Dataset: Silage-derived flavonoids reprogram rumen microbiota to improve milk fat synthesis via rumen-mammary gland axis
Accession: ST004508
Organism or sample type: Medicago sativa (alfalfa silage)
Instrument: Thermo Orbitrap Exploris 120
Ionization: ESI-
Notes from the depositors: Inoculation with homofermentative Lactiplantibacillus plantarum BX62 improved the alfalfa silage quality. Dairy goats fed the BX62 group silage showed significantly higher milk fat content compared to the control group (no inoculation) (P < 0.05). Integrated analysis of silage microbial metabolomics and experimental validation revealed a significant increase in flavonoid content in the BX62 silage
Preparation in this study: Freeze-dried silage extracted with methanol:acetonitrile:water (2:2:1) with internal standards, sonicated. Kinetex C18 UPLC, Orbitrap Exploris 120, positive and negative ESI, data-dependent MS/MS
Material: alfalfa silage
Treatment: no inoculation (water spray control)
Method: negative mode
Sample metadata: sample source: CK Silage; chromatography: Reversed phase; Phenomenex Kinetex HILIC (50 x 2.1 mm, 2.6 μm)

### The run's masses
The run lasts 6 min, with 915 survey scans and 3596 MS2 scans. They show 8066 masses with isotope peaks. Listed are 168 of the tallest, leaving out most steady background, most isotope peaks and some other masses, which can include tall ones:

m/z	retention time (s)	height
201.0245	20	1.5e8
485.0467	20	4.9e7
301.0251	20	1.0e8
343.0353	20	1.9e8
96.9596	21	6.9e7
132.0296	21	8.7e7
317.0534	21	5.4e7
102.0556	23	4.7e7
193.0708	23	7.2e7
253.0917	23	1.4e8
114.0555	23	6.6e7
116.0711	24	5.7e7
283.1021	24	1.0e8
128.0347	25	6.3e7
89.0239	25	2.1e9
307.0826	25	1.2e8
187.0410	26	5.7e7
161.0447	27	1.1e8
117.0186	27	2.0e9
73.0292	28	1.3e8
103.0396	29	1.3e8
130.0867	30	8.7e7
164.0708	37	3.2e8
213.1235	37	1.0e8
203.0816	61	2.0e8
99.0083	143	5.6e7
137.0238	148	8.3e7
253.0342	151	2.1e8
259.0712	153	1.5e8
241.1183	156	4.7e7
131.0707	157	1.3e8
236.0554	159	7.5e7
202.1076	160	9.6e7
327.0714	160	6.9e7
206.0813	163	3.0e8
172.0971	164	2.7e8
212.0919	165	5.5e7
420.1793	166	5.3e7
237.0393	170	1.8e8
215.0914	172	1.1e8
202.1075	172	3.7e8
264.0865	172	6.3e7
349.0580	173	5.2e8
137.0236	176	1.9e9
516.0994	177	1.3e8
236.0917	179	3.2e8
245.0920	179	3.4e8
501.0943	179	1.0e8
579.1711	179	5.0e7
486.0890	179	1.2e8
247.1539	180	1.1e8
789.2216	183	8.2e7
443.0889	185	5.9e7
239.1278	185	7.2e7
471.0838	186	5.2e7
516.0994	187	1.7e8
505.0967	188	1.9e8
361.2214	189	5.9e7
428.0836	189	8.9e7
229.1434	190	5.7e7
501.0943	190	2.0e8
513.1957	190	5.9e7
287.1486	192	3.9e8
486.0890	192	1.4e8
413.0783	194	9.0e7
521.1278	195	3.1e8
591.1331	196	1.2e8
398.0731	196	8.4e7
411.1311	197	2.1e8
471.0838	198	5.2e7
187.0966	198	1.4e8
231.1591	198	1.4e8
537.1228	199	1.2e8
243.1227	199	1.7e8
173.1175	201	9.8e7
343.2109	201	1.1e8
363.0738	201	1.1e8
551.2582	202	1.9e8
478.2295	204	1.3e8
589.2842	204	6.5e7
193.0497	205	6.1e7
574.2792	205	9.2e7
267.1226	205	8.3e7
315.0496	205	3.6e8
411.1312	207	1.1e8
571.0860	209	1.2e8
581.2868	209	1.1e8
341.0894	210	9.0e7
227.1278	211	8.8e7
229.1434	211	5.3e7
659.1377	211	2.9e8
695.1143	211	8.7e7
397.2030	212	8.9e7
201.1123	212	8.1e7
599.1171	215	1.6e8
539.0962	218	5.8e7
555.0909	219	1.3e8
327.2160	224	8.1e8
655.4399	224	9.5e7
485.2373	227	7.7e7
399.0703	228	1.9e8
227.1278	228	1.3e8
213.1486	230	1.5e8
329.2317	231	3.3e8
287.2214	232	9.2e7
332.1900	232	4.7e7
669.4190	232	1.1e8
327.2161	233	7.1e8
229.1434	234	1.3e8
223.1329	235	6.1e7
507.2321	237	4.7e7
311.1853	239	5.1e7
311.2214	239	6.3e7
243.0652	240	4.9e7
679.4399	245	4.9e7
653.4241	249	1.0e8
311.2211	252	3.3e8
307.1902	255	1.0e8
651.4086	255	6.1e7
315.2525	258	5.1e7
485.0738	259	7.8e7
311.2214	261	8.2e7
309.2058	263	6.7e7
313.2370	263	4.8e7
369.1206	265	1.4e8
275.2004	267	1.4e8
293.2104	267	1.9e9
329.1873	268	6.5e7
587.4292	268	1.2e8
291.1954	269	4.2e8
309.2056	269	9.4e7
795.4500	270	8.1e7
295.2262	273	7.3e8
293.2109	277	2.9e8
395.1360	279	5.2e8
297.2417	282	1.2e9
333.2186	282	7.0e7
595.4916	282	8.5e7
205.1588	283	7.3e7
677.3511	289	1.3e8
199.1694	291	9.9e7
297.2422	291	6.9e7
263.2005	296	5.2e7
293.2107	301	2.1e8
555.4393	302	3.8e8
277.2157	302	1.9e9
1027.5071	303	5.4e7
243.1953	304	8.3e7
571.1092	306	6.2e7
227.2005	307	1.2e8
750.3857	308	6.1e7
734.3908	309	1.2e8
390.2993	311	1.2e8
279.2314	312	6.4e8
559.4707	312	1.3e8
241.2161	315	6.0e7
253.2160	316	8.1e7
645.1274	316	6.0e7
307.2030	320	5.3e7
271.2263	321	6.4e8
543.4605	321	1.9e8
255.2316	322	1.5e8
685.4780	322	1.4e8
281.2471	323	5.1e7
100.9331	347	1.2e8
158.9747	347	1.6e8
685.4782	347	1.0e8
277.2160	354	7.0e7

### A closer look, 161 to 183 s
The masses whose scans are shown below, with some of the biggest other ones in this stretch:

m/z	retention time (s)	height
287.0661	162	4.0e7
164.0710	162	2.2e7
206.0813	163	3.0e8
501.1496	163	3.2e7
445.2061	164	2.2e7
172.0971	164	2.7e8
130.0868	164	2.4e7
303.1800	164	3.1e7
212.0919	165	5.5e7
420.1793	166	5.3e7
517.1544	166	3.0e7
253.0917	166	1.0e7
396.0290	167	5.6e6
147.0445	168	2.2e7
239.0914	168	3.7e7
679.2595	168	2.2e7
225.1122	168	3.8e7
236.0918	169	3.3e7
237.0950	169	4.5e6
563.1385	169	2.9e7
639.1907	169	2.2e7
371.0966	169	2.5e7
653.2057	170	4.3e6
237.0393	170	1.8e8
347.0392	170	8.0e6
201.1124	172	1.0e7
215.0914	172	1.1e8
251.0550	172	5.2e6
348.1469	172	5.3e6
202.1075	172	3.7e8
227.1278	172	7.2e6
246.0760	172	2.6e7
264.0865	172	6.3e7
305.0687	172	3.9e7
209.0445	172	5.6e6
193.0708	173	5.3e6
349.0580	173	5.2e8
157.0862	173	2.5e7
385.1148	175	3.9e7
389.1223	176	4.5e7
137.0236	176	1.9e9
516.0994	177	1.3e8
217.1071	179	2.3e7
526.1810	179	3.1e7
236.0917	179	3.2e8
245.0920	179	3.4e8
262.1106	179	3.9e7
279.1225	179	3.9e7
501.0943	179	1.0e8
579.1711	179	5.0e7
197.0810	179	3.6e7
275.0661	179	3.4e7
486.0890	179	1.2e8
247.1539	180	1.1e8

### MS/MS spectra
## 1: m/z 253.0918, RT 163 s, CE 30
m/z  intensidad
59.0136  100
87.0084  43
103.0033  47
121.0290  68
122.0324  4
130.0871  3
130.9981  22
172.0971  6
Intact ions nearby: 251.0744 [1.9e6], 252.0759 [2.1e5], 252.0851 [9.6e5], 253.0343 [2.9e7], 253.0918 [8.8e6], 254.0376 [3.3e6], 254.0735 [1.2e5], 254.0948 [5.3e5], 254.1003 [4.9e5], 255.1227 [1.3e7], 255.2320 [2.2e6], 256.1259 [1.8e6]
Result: The ion is C9H17O8-.
Assigned peaks: 59.0136 C2H3O2- (loss of C7H14O6) | 87.0084 C3H3O3- (loss of C6H14O5) | 103.0033 C3H3O4- (loss of C6H14O4) | 121.0290 C7H5O2- | 130.9981 C4H3O5-

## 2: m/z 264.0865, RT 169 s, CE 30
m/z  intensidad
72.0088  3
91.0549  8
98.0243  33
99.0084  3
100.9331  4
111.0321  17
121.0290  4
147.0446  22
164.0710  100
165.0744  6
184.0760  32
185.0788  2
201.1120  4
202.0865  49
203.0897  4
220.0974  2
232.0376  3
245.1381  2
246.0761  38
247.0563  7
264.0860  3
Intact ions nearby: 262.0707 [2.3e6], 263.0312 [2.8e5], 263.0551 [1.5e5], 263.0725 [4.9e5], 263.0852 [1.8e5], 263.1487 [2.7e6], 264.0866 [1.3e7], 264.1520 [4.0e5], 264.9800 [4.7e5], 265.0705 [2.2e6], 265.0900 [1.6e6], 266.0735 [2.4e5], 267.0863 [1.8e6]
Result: [M-H]- of C13H15NO5; best candidate, uncertain: N-succinyl-phenylalanine, O=C(O)CCC(=O)NC(Cc1ccccc1)C(=O)O.
Assigned peaks: 91.0549 C7H7- (loss of C6H7NO5) | 98.0243 C4H4NO2- (loss of C9H10O3) | 111.0321 C5H5NO2-• | 147.0446 C9H7O2- (loss of C4H7NO3) | 164.0710 C9H10NO2- (loss of C4H4O3) | 184.0760 C12H10NO- (loss of CH4O4) | 202.0865 C12H12NO2- (loss of CH2O3) | 246.0761 C13H12NO4- (loss of H2O) | 264.0860 C13H14NO5- precursor
Ranked candidates for C13H15NO5 [M-H]-: N-succinyl-phenylalanine, O=C(O)CCC(=O)NC(Cc1ccccc1)C(=O)O 0.68 | something else 0.32

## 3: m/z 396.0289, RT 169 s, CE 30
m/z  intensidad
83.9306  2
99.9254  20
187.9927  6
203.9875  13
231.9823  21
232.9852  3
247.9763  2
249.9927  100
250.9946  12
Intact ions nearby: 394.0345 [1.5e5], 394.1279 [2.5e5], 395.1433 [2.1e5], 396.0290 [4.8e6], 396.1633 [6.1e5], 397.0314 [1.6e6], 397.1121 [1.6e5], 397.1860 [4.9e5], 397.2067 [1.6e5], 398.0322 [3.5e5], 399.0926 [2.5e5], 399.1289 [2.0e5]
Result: Candidate ion formulas, none certain: C15H11FN3O7S-, score 0.24.

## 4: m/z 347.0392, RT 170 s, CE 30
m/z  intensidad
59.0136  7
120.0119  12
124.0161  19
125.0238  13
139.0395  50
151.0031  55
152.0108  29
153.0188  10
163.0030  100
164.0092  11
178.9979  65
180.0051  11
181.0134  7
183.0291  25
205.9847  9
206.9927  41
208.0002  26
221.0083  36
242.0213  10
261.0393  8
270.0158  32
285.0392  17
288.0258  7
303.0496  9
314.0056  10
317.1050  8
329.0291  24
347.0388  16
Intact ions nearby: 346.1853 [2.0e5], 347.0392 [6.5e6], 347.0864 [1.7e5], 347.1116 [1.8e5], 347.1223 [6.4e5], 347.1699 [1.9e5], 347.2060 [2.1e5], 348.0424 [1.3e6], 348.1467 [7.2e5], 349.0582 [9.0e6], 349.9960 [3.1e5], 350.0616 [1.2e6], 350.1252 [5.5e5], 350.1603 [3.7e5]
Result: The ion is C16H11O9-.
Assigned peaks: 59.0136 C2H3O2- | 124.0161 C6H4O3-• | 125.0238 C6H5O3- | 152.0108 C7H4O4-• | 153.0188 C7H5O4- (loss of C9H6O5) | 181.0134 C8H5O5- (loss of C8H6O4) | 183.0291 C8H7O5- (loss of C8H4O4) | 261.0393 C13H9O6- (loss of C3H2O3) | 285.0392 C15H9O6- (loss of CH2O3) | 303.0496 C15H11O7- (loss of CO2) | 329.0291 C16H9O8- (loss of H2O) | 347.0388 C16H11O9- precursor

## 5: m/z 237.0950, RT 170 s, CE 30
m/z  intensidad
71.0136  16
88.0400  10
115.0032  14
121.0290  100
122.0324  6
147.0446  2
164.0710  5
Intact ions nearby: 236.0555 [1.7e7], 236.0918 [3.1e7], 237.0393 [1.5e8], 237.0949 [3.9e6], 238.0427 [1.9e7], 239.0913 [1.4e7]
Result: [M-H]- of C12H15NO4; a weak lead is N-lactoyl-phenylalanine, CC(O)C(=O)NC(Cc1ccccc1)C(=O)O or something close to it. Class: Carboxylic acids and derivatives. The selected precursor is its M+1 isotope peak. The spectrum may be mixed.

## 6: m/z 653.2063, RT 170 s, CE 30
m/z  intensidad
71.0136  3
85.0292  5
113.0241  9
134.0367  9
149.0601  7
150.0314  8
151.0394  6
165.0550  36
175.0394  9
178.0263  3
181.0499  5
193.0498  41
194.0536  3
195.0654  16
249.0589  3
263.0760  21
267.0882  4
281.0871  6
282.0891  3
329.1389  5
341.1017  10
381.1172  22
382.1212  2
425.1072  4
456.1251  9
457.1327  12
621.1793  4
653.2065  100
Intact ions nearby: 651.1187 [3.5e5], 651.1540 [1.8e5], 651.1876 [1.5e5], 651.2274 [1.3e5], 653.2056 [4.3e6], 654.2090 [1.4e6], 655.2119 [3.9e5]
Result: Best ion formula, uncertain: C30H37O16-.
Assigned peaks: 71.0136 C3H3O2- | 85.0292 C4H5O2- | 113.0241 C5H5O3- | 134.0367 C8H6O2-• | 149.0601 C9H9O2- | 150.0314 C8H6O3-• | 151.0394 C8H7O3- | 165.0550 C9H9O3- | 175.0394 C10H7O3- | 181.0499 C9H9O4- | 193.0498 C10H9O4- | 195.0654 C10H11O4- | 263.0760 C10H15O8- | 281.0871 C10H17O9- | 329.1389 C19H21O5- | 341.1017 C19H17O6- | 381.1172 C18H21O9- | 425.1072 C19H21O11- | 456.1251 C20H24O12-• | 457.1327 C20H25O12- (loss of C10H12O4) | 621.1793 C29H33O15- (loss of CH4O) | 653.2065 C30H37O16- precursor

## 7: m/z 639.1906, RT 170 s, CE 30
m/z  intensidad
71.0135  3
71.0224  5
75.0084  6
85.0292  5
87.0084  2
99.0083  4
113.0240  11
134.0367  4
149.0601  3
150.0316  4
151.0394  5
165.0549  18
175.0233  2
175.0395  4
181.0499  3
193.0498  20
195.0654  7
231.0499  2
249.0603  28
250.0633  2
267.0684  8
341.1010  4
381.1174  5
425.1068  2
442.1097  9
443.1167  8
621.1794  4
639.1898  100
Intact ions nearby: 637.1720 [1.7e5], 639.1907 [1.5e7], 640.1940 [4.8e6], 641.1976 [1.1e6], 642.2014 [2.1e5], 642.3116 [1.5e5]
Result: Ion C29H35O16-, likely [M-H]- of C29H36O16; structure open. Class: Lignan glycosides.
Assigned peaks: 71.0135 C3H3O2- | 75.0084 C2H3O3- | 85.0292 C4H5O2- | 87.0084 C3H3O3- | 99.0083 C4H3O3- | 113.0240 C5H5O3- | 134.0367 C8H6O2-• | 149.0601 C9H9O2- | 150.0316 C8H6O3-• | 151.0394 C8H7O3- | 165.0549 C9H9O3- | 175.0233 C6H7O6- | 175.0395 C10H7O3- | 181.0499 C9H9O4- | 193.0498 C10H9O4- | 195.0654 C10H11O4- | 231.0499 C9H11O7- | 249.0603 C9H13O8- | 341.1010 C19H17O6- | 381.1174 C18H21O9- | 425.1068 C19H21O11- | 442.1097 C19H22O12-• | 443.1167 C19H23O12- (loss of C10H12O4) | 621.1794 C29H33O15- (loss of H2O) | 639.1898 C29H35O16- precursor
Ranked candidates for C29H36O16 [M-H]-: COc1cc(C(O)C(CO)Oc2ccc(C=CC(=O)OCC(O)COC3OC(C(=O)O)C(O)C(O)C3O)cc2OC)ccc1O 0.43 | something else 0.57

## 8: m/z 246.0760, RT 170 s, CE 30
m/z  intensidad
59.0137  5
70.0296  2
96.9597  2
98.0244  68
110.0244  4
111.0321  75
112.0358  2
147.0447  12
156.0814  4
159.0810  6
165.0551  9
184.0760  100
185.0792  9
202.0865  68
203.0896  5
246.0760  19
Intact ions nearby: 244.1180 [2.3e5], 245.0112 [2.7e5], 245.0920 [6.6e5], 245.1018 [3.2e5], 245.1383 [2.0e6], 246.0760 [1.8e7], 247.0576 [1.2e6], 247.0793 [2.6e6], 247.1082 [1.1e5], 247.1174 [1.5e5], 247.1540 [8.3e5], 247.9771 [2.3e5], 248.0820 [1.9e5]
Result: Elutes with scan 2, and the two masses fit one molecule, C13H15NO5, as [M-H]- there and [M-H-H2O]- here. That would make the ion C13H12NO4-.
Assigned peaks: 59.0137 C2H3O2- (loss of C11H9NO2) | 98.0244 C4H4NO2- (loss of C9H8O2) | 111.0321 C5H5NO2-• | 147.0447 C9H7O2- (loss of C4H5NO2) | 156.0814 C11H10N- (loss of C2H2O4) | 159.0810 C11H11O- (loss of C2HNO3) | 165.0551 C9H9O3- (loss of C4H3NO) | 184.0760 C12H10NO- (loss of CH2O3) | 202.0865 C12H12NO2- (loss of CO2) | 246.0760 C13H12NO4- precursor

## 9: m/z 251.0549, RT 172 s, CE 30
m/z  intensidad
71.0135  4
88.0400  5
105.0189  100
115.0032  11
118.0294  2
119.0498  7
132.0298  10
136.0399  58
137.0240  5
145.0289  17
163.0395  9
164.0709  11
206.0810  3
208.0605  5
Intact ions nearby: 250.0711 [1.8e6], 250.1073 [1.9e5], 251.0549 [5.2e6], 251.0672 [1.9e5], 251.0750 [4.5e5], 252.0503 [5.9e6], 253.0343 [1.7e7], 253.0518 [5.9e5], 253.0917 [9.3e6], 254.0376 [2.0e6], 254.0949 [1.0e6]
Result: Ion C12H11O6-, likely [M-H]- of C12H12O6; structure open.
Assigned peaks: 105.0189 C3H5O4- (loss of C9H6O2) | 115.0032 C4H3O4- (loss of C8H8O2) | 119.0498 C8H7O- (loss of C4H4O5) | 137.0240 C7H5O3- (loss of C5H6O3) | 145.0289 C9H5O2- (loss of C3H6O4) | 163.0395 C9H7O3- (loss of C3H4O3)

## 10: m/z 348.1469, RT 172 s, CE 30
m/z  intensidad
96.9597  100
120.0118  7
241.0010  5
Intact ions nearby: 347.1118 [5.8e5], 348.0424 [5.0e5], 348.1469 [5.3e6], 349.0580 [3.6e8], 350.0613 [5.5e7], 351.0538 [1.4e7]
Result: Ion C15H26NO6S-, likely [M-H]- of C15H27NO6S; structure open. Class: Carboxylic acids and derivatives.
Assigned peaks: 96.9597 HO4S- | 120.0118 C3H6NO2S-

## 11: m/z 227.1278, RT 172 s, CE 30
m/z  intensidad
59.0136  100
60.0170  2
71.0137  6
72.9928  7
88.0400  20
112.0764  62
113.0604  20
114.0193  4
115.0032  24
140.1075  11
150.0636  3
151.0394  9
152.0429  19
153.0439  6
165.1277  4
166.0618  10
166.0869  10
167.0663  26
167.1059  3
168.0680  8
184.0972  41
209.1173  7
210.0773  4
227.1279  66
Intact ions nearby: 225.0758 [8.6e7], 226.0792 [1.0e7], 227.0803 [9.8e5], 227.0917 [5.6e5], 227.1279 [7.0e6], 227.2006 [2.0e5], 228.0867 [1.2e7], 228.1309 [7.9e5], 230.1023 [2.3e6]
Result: The ion is C12H19O4-.

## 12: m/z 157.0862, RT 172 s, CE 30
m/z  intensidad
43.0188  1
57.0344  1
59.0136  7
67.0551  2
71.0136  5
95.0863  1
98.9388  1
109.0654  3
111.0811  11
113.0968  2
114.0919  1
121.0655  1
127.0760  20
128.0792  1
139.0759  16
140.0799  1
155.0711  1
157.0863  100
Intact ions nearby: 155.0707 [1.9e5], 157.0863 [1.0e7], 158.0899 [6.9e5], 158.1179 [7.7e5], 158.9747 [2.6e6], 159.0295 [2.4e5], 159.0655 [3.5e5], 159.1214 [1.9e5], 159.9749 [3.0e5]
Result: The ion is C8H13O3-.
Assigned peaks: 43.0188 C2H3O- (loss of C6H10O2) | 57.0344 C3H5O- (loss of C5H8O2) | 59.0136 C2H3O2- (loss of C6H10O) | 67.0551 C5H7- (loss of C3H6O3) | 71.0136 C3H3O2- (loss of C5H10O) | 109.0654 C7H9O- (loss of CH4O2) | 111.0811 C7H11O- (loss of CH2O2) | 113.0968 C7H13O- (loss of CO2) | 121.0655 C8H9O- (loss of 2 H2O) | 127.0760 C7H11O2- (loss of CH2O) | 139.0759 C8H11O2- (loss of H2O) | 157.0863 C8H13O3- precursor

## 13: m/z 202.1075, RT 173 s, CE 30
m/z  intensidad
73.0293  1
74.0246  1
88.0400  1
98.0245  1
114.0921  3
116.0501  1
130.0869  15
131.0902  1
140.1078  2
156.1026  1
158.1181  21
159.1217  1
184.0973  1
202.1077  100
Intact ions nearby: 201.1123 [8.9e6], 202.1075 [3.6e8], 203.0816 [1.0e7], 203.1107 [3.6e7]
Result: The ion is C9H16NO4-. Class: Carboxylic acids and derivatives.
Assigned peaks: 73.0293 C3H5O2- (loss of C6H11NO2) | 88.0400 C3H6NO2- (loss of C6H10O2) | 114.0921 C6H12NO- (loss of C3H4O3) | 116.0501 C8H6N- | 130.0869 C6H12NO2- (loss of C3H4O2) | 140.1078 C8H14NO- (loss of CH2O3) | 158.1181 C8H16NO2- (loss of CO2) | 202.1077 C9H16NO4- precursor

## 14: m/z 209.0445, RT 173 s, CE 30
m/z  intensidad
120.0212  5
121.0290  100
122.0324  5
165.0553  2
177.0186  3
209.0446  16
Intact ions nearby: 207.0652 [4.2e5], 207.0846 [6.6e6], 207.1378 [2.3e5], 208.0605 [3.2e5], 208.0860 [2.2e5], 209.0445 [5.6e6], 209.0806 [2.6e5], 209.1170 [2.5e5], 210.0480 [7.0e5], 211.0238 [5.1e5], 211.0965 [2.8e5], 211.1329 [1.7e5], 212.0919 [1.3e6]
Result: The ion is C10H9O5-. Class: Benzene and substituted derivatives.
Assigned peaks: 121.0290 C7H5O2- (loss of C3H4O3) | 209.0446 C10H9O5- precursor

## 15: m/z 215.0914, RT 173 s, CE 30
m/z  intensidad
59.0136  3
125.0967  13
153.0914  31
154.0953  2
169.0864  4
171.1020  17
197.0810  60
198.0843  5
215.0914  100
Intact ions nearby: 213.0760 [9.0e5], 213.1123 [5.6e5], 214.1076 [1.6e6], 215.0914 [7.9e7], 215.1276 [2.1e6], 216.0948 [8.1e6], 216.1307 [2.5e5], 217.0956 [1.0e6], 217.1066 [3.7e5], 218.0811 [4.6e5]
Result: The ion is C10H15O5-.
Assigned peaks: 59.0136 C2H3O2- (loss of C8H12O3) | 125.0967 C8H13O- (loss of C2H2O4) | 153.0914 C9H13O2- (loss of CH2O3) | 169.0864 C9H13O3- (loss of CH2O2) | 171.1020 C9H15O3- (loss of CO2) | 197.0810 C10H13O4- (loss of H2O) | 215.0914 C10H15O5- precursor

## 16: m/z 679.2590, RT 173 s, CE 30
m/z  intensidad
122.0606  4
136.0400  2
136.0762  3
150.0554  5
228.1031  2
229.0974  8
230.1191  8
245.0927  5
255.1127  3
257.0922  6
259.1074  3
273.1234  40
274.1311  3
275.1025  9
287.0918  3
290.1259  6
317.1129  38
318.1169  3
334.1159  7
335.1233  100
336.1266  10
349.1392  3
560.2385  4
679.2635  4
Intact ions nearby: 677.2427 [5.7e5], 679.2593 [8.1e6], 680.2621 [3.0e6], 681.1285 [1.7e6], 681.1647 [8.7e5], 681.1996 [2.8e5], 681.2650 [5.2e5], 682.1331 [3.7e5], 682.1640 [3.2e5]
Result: Candidate ion formulas, none certain: C34H39N4O11-, score 0.23.

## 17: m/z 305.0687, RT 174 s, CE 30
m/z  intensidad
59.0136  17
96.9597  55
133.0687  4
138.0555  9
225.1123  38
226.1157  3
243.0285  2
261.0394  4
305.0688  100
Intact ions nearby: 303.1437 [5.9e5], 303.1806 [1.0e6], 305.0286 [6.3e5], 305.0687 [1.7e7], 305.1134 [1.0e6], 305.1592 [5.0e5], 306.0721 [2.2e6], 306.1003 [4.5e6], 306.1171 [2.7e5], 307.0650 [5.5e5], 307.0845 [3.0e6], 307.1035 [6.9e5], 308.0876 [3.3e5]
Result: Ion C12H17O7S-, likely [M-H]- of C12H18O7S; structure open.
Assigned peaks: 59.0136 C2H3O2- | 96.9597 HO4S- | 133.0687 C6H13OS- (loss of C6H4O6) | 225.1123 C12H17O4- (loss of SO3) | 305.0688 C12H17O7S- precursor

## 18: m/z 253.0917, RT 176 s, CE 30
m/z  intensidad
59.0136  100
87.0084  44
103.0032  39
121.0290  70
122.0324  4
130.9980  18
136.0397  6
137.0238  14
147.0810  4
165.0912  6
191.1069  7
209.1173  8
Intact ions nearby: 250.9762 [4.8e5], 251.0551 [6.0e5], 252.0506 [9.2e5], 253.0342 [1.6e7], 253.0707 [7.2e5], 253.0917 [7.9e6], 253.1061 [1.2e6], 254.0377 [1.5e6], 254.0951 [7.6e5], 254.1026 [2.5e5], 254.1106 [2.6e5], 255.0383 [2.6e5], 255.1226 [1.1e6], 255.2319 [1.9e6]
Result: The ion is C9H17O8-.
Assigned peaks: 59.0136 C2H3O2- (loss of C7H14O6) | 87.0084 C3H3O3- (loss of C6H14O5) | 103.0032 C3H3O4- (loss of C6H14O4) | 121.0290 C7H5O2- | 130.9980 C4H3O5- | 137.0238 C7H5O3-

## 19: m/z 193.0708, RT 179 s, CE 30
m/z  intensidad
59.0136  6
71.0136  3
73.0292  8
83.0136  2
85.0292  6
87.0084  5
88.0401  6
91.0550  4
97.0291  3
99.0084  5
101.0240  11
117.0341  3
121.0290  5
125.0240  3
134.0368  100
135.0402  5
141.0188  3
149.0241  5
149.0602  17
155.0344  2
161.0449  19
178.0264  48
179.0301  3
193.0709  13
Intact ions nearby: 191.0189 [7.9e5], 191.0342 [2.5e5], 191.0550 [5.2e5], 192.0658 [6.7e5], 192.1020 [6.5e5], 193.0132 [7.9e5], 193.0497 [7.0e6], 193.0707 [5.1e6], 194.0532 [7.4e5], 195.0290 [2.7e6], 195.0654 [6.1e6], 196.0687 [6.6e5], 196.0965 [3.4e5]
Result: Ion C7H13O6-, likely [M-H]- of C7H14O6; structure open. Much of the strong signal is not assigned to this ion. The spectrum may be mixed.

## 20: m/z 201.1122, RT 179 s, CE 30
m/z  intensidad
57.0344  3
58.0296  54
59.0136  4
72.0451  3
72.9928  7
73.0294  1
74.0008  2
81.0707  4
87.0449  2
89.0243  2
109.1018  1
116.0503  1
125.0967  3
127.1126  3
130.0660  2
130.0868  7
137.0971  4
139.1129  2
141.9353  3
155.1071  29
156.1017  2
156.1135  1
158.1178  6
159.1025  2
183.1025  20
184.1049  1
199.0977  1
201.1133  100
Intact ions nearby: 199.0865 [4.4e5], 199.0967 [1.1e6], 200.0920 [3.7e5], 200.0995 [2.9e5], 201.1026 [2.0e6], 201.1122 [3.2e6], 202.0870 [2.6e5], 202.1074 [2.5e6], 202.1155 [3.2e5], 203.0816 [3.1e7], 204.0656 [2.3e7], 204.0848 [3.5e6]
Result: The ion is C10H17O4-.

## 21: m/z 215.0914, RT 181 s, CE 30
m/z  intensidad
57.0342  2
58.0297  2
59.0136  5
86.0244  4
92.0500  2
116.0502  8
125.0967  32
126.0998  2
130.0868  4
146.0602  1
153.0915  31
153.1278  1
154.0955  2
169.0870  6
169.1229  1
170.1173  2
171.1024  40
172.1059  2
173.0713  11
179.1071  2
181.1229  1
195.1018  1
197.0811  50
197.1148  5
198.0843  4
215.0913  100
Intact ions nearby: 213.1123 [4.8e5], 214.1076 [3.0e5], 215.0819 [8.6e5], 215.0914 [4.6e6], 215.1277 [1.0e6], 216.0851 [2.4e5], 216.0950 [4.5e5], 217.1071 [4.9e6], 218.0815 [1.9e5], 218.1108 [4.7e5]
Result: The ion is C10H15O5-.
Assigned peaks: 59.0136 C2H3O2- (loss of C8H12O3) | 125.0967 C8H13O- (loss of C2H2O4) | 153.0915 C9H13O2- (loss of CH2O3) | 169.0870 C9H13O3- (loss of CH2O2) | 171.1024 C9H15O3- (loss of CO2) | 197.0811 C10H13O4- (loss of H2O) | 215.0913 C10H15O5- precursor

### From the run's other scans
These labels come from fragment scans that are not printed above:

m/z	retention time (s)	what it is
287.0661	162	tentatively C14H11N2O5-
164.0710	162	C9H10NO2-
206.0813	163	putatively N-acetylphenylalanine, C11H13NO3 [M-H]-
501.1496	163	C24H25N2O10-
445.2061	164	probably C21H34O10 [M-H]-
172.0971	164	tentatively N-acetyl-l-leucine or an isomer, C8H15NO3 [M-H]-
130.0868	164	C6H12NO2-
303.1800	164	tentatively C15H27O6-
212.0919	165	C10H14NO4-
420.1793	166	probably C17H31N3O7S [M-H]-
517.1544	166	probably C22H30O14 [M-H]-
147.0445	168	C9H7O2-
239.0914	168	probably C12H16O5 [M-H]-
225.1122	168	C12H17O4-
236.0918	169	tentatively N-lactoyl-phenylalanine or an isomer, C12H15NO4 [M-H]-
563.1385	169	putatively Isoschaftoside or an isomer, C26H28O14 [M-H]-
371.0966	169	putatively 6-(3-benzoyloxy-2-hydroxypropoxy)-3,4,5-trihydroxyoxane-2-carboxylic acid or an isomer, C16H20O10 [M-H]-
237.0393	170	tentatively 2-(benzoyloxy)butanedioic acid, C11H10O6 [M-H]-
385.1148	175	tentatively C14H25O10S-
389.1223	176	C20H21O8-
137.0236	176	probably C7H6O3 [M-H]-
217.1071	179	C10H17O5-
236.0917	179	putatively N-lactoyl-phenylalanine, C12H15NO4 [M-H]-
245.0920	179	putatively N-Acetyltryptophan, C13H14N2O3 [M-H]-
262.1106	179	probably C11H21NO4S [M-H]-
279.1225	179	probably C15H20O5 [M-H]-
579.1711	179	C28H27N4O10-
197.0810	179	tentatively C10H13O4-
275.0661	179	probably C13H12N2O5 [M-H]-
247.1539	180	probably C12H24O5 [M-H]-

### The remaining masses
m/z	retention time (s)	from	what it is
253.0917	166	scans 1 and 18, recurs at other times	C9H17O8- (perhaps background, or a peak's tail)
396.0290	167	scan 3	unknown
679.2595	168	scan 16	unknown
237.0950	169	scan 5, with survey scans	probably an isotope peak of 236.0918
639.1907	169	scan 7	probably C29H36O16 [M-H]-
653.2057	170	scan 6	tentatively C30H37O16-
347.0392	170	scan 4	C16H11O9-
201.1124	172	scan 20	probably C10H17O4-
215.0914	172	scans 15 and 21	C10H15O5-
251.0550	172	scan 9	probably C12H12O6 [M-H]-
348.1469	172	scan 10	probably C15H27NO6S [M-H]-
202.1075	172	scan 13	C9H16NO4-
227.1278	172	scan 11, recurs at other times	probably C12H19O4- (perhaps background, or a peak's tail)
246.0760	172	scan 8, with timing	probably [M-H-H2O]- of the molecule that gives 264.0865 (tentatively N-succinyl-phenylalanine)
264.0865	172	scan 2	tentatively N-succinyl-phenylalanine, C13H15NO5 [M-H]-
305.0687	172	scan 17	probably C12H18O7S [M-H]-
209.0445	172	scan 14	C10H9O5-
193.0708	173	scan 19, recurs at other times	probably C7H14O6 [M-H]- (the spectrum may be mixed) (perhaps background, or a peak's tail)
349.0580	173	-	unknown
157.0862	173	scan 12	C8H13O3-
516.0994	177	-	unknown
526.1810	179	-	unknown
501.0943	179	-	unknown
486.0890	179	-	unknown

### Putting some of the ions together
- At 172 s, 2 masses probably come from one molecule, tentatively N-succinyl-phenylalanine (C13H15NO5): 264.0865 [M-H]- and 246.0760 [M-H-H2O]-.